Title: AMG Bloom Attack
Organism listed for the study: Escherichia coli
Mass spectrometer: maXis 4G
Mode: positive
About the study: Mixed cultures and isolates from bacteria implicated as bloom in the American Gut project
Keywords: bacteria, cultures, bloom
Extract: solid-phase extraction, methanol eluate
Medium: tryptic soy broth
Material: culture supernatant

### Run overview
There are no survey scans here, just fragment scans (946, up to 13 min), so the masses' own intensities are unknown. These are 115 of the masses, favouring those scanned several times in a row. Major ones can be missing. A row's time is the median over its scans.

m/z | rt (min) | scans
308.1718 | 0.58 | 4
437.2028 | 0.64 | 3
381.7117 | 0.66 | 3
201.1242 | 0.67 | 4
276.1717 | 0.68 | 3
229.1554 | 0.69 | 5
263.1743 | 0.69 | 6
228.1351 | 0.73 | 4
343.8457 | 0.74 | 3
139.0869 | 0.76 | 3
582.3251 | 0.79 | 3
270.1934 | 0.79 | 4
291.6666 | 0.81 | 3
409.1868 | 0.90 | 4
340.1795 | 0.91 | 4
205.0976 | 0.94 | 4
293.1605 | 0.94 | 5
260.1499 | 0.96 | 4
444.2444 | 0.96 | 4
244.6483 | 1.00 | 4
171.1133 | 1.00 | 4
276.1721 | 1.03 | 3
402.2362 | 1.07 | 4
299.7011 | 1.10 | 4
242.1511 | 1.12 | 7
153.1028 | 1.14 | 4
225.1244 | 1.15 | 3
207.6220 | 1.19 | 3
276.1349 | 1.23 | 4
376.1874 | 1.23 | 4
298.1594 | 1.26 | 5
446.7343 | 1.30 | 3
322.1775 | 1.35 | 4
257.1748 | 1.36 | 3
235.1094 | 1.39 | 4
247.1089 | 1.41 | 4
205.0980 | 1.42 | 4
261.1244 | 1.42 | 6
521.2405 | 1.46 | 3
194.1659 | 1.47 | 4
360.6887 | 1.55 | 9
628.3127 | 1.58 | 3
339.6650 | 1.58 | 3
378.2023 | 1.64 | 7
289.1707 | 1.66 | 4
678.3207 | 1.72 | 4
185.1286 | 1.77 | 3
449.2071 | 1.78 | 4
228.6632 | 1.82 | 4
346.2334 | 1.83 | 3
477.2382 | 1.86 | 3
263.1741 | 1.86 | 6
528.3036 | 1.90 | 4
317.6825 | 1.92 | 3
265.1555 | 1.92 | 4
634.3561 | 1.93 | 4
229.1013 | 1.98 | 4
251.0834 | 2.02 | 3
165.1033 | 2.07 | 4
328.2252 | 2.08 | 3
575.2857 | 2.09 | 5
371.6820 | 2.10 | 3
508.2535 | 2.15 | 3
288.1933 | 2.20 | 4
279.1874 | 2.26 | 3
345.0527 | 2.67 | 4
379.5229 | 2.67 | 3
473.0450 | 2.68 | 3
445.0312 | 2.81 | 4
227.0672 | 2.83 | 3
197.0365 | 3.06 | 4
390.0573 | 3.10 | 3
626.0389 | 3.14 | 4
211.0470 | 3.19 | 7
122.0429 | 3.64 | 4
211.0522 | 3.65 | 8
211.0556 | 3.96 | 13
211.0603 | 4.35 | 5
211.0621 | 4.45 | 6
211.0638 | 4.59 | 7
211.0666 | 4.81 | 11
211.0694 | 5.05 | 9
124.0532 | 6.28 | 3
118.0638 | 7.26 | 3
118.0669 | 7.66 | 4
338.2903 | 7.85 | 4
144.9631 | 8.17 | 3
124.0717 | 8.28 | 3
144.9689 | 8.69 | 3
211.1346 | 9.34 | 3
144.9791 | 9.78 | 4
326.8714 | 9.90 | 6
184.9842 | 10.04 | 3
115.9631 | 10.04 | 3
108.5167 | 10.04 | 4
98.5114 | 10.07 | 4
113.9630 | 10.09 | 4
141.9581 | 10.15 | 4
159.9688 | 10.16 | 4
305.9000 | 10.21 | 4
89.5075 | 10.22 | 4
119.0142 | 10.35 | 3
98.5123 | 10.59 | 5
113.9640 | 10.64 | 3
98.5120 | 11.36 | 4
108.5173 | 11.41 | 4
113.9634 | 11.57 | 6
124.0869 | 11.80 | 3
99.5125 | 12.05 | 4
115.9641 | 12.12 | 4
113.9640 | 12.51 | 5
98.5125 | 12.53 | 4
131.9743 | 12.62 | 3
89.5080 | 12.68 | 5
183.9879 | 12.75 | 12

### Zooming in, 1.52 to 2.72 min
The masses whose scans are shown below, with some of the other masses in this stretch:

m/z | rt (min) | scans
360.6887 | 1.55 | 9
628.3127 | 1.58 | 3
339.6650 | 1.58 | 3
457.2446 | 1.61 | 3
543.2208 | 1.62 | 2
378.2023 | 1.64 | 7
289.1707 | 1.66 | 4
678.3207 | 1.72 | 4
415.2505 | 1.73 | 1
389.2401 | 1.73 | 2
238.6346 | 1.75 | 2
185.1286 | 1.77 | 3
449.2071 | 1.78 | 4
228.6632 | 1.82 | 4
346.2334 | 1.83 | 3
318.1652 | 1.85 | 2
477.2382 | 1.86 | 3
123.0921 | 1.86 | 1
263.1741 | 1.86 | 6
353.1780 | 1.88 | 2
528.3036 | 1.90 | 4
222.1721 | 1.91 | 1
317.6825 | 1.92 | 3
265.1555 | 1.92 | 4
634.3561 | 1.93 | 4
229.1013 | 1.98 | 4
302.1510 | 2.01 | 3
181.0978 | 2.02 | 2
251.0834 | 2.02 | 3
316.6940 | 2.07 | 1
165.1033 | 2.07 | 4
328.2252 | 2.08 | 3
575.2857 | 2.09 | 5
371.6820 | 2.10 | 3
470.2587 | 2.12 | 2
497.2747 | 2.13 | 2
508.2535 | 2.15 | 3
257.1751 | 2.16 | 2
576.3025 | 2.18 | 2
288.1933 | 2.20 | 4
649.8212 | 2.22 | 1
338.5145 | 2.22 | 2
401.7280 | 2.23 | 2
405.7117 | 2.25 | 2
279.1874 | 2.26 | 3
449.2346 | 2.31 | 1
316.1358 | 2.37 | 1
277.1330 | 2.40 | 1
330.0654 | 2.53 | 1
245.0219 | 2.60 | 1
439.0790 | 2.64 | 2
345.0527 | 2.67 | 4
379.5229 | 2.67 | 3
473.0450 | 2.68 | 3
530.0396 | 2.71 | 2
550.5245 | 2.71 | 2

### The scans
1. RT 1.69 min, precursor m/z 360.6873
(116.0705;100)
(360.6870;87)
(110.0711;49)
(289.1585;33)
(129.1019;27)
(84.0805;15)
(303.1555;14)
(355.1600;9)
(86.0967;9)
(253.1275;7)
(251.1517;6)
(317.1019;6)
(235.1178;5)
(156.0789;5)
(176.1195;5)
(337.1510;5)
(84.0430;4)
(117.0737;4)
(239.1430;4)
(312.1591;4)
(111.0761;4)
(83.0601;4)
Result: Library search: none. No formula scored well. By mass alone: 116.0705 C5H10NO2+, 86.0967 C5H12N+, 84.0805 C5H10N+. Possible markers: 84.0805 (lysine or pipecolate immonium).

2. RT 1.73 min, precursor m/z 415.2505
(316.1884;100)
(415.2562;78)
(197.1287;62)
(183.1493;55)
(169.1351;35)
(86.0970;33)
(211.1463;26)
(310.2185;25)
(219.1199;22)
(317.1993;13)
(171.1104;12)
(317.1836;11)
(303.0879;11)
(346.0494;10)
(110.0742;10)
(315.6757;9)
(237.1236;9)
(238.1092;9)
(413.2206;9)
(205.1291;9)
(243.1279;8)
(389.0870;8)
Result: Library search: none. No formula scored well. By mass alone: 86.0970 C5H12N+. Possible markers: 86.0970 (leucine or isoleucine immonium).

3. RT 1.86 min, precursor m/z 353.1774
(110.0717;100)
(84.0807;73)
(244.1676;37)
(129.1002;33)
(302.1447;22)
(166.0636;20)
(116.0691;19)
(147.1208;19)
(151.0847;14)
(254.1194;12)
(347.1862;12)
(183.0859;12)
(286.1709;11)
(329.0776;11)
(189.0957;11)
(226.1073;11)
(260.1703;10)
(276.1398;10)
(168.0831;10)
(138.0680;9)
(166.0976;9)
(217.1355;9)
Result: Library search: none. No formula scored well. By mass alone: 116.0691 C5H10NO2+, 84.0807 C5H10N+. Possible markers: 84.0807 (lysine or pipecolate immonium).

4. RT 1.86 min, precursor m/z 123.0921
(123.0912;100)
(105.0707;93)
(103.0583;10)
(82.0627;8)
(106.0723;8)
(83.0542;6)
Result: Best ion formula, uncertain: C7H11N2+. This scan alone may not settle the call.

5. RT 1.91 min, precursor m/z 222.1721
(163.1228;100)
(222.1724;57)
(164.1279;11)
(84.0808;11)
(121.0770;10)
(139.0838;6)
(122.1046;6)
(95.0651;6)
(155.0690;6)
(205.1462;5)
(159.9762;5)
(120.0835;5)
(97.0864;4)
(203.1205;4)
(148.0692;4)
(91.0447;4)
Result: Ion C11H20N5+, likely [M+H]+ of C11H19N5; structure open. This scan alone may not settle the call.
Assigned peaks: 84.0808: C5H10N+ | 121.0770: C7H9N2+ | 163.1228: C10H15N2+ loss of CH5N3 | 205.1462: C11H17N4+ loss of NH3 | 222.1724: C11H20N5+ (precursor)

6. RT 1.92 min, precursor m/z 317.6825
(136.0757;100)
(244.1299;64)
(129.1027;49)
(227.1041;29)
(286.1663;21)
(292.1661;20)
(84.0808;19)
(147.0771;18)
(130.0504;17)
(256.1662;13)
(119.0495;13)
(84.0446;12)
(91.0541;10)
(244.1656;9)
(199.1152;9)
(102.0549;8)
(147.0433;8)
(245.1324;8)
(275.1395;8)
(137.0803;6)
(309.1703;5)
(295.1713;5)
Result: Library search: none. No formula scored well. By mass alone: 102.0549 C4H8NO2+, 84.0808 C5H10N+, 84.0446 C4H6NO+. Possible markers: 84.0808 (lysine or pipecolate immonium).

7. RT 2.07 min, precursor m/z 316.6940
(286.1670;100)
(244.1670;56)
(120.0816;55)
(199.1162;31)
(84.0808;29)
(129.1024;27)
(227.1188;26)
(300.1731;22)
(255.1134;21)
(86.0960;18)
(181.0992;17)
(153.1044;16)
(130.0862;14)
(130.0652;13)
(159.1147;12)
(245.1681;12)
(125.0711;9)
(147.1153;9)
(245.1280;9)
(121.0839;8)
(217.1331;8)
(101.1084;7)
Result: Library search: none. No formula scored well. By mass alone: 101.1084 C5H13N2+, 86.0960 C5H12N+, 84.0808 C5H10N+. Possible markers: 86.0960 (leucine or isoleucine immonium), 84.0808 (lysine or pipecolate immonium).

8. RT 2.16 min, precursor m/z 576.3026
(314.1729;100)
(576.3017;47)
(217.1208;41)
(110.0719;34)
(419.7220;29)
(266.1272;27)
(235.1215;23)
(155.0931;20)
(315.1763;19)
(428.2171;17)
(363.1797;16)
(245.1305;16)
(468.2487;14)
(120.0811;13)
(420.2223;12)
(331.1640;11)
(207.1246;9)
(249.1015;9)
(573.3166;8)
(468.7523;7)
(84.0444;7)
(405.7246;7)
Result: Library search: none. No formula scored well. By mass alone: 120.0811 C8H10N+, 84.0444 C4H6NO+.

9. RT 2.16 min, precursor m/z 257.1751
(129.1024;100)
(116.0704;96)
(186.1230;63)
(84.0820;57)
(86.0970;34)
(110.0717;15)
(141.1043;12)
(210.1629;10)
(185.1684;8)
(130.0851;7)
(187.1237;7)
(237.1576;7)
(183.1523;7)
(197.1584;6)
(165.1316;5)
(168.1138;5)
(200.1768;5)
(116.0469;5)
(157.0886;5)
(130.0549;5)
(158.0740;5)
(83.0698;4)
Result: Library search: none. No formula scored well. By mass alone: 86.0970 C5H12N+, 84.0820 C5H10N+. Possible markers: 86.0970 (leucine or isoleucine immonium), 84.0820 (lysine or pipecolate immonium).

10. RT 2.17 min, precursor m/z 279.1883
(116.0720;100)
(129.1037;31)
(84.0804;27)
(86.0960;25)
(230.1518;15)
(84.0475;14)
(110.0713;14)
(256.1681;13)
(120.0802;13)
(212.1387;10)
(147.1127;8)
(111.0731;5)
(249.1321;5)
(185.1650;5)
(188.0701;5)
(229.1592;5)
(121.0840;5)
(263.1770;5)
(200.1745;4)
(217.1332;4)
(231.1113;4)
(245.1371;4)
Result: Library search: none. No formula scored well. By mass alone: 116.0720 C5H10NO2+, 86.0960 C5H12N+, 84.0804 C5H10N+. Possible markers: 86.0960 (leucine or isoleucine immonium), 84.0804 (lysine or pipecolate immonium).

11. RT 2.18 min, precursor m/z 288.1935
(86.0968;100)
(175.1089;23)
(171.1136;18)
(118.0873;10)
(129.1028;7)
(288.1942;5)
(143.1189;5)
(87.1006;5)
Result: Tentatively Ile-Gly-Val, CCC(C)C(N)C(=O)NCC(=O)NC(C(=O)O)C(C)C or a related isomer (C13H25N3O4, [M+H]+). Class: Polypeptides.
Assigned peaks: 86.0968: C5H12N+ | 118.0873: C5H12NO2+ | 129.1028: C6H13N2O+ | 143.1189: C7H15N2O+ | 171.1136: C8H15N2O2+ | 175.1089: C7H15N2O3+ | 288.1942: C13H26N3O4+ (precursor)

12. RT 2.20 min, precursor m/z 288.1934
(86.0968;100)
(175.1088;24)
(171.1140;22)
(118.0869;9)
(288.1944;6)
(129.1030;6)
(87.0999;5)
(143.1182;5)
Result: Tentatively Ile-Gly-Val, CCC(C)C(N)C(=O)NCC(=O)NC(C(=O)O)C(C)C or a related isomer (C13H25N3O4, [M+H]+). Class: Polypeptides.
Assigned peaks: 86.0968: C5H12N+ | 118.0869: C5H12NO2+ | 129.1030: C6H13N2O+ | 143.1182: C7H15N2O+ | 171.1140: C8H15N2O2+ | 175.1088: C7H15N2O3+ | 288.1944: C13H26N3O4+ (precursor)

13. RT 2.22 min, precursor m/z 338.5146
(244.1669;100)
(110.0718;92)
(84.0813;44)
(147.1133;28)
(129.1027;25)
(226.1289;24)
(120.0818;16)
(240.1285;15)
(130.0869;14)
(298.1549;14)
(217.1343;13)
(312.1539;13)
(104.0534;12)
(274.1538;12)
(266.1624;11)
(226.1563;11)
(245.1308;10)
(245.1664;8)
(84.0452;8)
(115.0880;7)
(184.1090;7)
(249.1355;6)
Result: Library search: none. No formula scored well. By mass alone: 115.0880 C5H11N2O+, 84.0813 C5H10N+, 84.0452 C4H6NO+. Possible markers: 84.0813 (lysine or pipecolate immonium).

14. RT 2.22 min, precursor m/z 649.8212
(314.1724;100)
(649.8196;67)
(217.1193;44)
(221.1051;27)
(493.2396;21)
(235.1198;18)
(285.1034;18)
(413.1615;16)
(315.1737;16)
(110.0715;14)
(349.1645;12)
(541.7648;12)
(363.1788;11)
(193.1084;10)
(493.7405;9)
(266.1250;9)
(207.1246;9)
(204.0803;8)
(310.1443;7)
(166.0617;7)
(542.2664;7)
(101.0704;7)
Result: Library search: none. No formula scored well. By mass alone: 101.0704 C4H9N2O+.

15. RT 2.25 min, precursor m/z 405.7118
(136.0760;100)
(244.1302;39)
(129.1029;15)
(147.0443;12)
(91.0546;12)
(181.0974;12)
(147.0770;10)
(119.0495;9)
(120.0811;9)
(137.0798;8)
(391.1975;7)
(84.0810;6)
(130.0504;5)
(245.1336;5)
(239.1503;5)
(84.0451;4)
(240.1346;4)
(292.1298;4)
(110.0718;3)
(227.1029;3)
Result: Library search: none. No formula scored well. By mass alone: 120.0811 C8H10N+, 91.0546 C7H7+, 84.0810 C5H10N+.

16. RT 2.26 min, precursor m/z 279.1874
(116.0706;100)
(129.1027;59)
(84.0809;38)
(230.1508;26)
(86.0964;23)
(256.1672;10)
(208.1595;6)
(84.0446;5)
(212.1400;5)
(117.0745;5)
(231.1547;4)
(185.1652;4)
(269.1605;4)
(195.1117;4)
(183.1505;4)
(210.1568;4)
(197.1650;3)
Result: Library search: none. No formula scored well. By mass alone: 116.0706 C5H10NO2+, 86.0964 C5H12N+, 84.0809 C5H10N+. Possible markers: 86.0964 (leucine or isoleucine immonium), 84.0809 (lysine or pipecolate immonium).

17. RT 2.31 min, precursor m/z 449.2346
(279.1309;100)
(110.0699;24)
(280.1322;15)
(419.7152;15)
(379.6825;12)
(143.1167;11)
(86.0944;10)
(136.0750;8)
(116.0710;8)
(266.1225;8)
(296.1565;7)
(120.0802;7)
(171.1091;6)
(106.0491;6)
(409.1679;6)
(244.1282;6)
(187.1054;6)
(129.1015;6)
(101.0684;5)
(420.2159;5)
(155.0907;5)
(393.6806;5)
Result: Ion C22H33N4O6+, likely [M+H]+ of C22H32N4O6; structure open.
Assigned peaks: 106.0491: C3H8NO3+ | 110.0699: C5H8N3+ | 116.0710: C5H10NO2+ | 120.0802: C8H10N+ | 129.1015: C6H13N2O+ | 136.0750: C8H10NO+ | 143.1167: C7H15N2O+ | 155.0907: C6H11N4O+ | 187.1054: C8H15N2O3+ | 244.1282: C10H18N3O4+ | 420.2159: C21H30N3O6+ loss of CH3N

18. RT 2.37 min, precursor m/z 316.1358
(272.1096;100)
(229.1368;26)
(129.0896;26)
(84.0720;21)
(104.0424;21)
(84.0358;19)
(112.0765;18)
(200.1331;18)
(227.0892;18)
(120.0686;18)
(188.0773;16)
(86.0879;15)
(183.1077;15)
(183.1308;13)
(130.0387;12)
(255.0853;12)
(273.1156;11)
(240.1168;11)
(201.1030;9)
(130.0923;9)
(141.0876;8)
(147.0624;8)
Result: Best ion formula, uncertain: C21H18NO2+. Possibly formed in the source.

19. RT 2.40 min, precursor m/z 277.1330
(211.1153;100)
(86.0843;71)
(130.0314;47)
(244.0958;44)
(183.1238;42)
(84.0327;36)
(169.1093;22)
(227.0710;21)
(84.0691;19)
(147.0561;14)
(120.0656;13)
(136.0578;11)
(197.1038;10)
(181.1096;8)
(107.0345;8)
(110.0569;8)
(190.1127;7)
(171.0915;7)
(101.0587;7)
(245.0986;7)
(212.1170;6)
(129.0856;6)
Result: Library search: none. Candidate ion formulas, none certain: C10H21N4O3S+ 0.16.

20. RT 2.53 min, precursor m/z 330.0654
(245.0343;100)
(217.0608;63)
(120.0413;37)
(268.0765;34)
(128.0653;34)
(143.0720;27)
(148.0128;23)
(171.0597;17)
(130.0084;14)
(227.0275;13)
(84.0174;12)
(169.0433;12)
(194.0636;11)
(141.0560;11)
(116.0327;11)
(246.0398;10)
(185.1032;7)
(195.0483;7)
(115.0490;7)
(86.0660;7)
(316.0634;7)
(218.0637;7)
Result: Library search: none. No formula scored well. By mass alone: 116.0327 C4H6NO3+.

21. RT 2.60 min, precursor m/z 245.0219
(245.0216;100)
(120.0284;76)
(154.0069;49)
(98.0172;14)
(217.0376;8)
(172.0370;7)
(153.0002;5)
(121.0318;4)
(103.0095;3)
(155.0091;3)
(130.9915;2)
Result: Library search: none. Candidate ion formulas, none certain: C8H9N2O5S+ 0.75. The first would be C8H8N2O5S as [M+H]+. Assuming C8H9N2O5S+: assigned product ions: 153.0002 C7H5O2S+, 120.0284 C3H6NO4+.

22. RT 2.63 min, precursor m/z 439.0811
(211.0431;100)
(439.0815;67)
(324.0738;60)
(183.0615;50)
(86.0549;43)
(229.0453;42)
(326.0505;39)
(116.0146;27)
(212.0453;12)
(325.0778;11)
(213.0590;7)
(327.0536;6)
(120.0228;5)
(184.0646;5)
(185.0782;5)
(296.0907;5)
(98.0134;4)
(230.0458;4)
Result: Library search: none. Candidate ion formulas, none certain: C18H19N2O9S+ 0.14.

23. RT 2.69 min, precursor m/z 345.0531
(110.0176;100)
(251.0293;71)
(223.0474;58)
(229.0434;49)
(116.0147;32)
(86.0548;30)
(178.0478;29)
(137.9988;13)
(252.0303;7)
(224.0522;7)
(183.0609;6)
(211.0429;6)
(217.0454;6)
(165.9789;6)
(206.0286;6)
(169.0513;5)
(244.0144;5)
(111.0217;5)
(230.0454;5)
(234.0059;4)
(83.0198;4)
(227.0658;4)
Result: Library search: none. Candidate ion formulas, none certain: C16H13N2O5S+ 0.31.

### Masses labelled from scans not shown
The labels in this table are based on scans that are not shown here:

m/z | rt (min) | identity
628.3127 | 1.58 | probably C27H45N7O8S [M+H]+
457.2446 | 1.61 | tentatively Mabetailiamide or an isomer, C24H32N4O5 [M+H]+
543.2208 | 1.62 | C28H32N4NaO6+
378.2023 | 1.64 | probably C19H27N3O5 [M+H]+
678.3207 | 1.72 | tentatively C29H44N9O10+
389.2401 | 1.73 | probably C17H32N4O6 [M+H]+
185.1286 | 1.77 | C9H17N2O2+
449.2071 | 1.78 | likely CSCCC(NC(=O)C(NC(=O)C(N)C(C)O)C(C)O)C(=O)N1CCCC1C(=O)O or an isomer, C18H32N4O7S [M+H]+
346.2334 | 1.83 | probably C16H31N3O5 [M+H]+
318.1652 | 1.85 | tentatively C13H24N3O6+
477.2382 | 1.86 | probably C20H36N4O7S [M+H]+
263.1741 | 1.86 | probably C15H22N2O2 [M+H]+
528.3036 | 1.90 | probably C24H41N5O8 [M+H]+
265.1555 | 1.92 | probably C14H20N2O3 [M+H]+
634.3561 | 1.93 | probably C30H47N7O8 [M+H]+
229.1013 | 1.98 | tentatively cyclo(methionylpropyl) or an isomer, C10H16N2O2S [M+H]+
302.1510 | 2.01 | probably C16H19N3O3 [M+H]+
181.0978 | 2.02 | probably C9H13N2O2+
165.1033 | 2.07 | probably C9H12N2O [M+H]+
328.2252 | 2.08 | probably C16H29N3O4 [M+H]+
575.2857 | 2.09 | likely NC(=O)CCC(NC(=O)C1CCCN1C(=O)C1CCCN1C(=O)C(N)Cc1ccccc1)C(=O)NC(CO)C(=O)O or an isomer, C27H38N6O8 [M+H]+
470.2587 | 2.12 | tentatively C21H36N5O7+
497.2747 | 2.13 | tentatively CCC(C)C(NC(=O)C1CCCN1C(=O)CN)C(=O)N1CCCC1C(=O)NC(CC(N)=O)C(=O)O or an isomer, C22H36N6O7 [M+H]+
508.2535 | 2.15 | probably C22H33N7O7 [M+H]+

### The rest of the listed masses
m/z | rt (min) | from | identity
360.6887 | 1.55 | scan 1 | unlabelled
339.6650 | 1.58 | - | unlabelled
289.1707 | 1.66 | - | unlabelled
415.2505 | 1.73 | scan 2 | unlabelled
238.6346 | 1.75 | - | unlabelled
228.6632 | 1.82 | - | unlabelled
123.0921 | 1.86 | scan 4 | tentatively C7H11N2+
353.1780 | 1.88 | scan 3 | unlabelled
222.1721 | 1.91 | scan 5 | probably C11H19N5 [M+H]+
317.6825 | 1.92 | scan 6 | unlabelled
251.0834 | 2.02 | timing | probably [M+Na]+ of the molecule that gives 229.1013 (tentatively cyclo(methionylpropyl) or an isomer)
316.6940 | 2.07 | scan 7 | unlabelled
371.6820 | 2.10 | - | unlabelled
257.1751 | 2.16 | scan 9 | unlabelled
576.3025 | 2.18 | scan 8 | unlabelled
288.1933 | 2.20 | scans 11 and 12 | tentatively Ile-Gly-Val or an isomer, C13H25N3O4 [M+H]+
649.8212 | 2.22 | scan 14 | unlabelled
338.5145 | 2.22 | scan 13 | unlabelled
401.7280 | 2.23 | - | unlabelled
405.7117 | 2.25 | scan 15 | unlabelled
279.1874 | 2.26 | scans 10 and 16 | unlabelled
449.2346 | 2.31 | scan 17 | probably C22H32N4O6 [M+H]+
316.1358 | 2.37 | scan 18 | tentatively C21H18NO2+
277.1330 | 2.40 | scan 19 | unlabelled
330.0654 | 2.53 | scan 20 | unlabelled
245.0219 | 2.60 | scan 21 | unlabelled
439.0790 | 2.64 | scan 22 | unlabelled
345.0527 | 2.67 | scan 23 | unlabelled
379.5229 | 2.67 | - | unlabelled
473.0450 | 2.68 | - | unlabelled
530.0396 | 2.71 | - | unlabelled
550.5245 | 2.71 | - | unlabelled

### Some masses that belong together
- At 1.98 min, 2 masses probably come from one molecule, tentatively cyclo(methionylpropyl) or an isomer (C10H16N2O2S): 229.1013 [M+H]+ and 251.0834 [M+Na]+.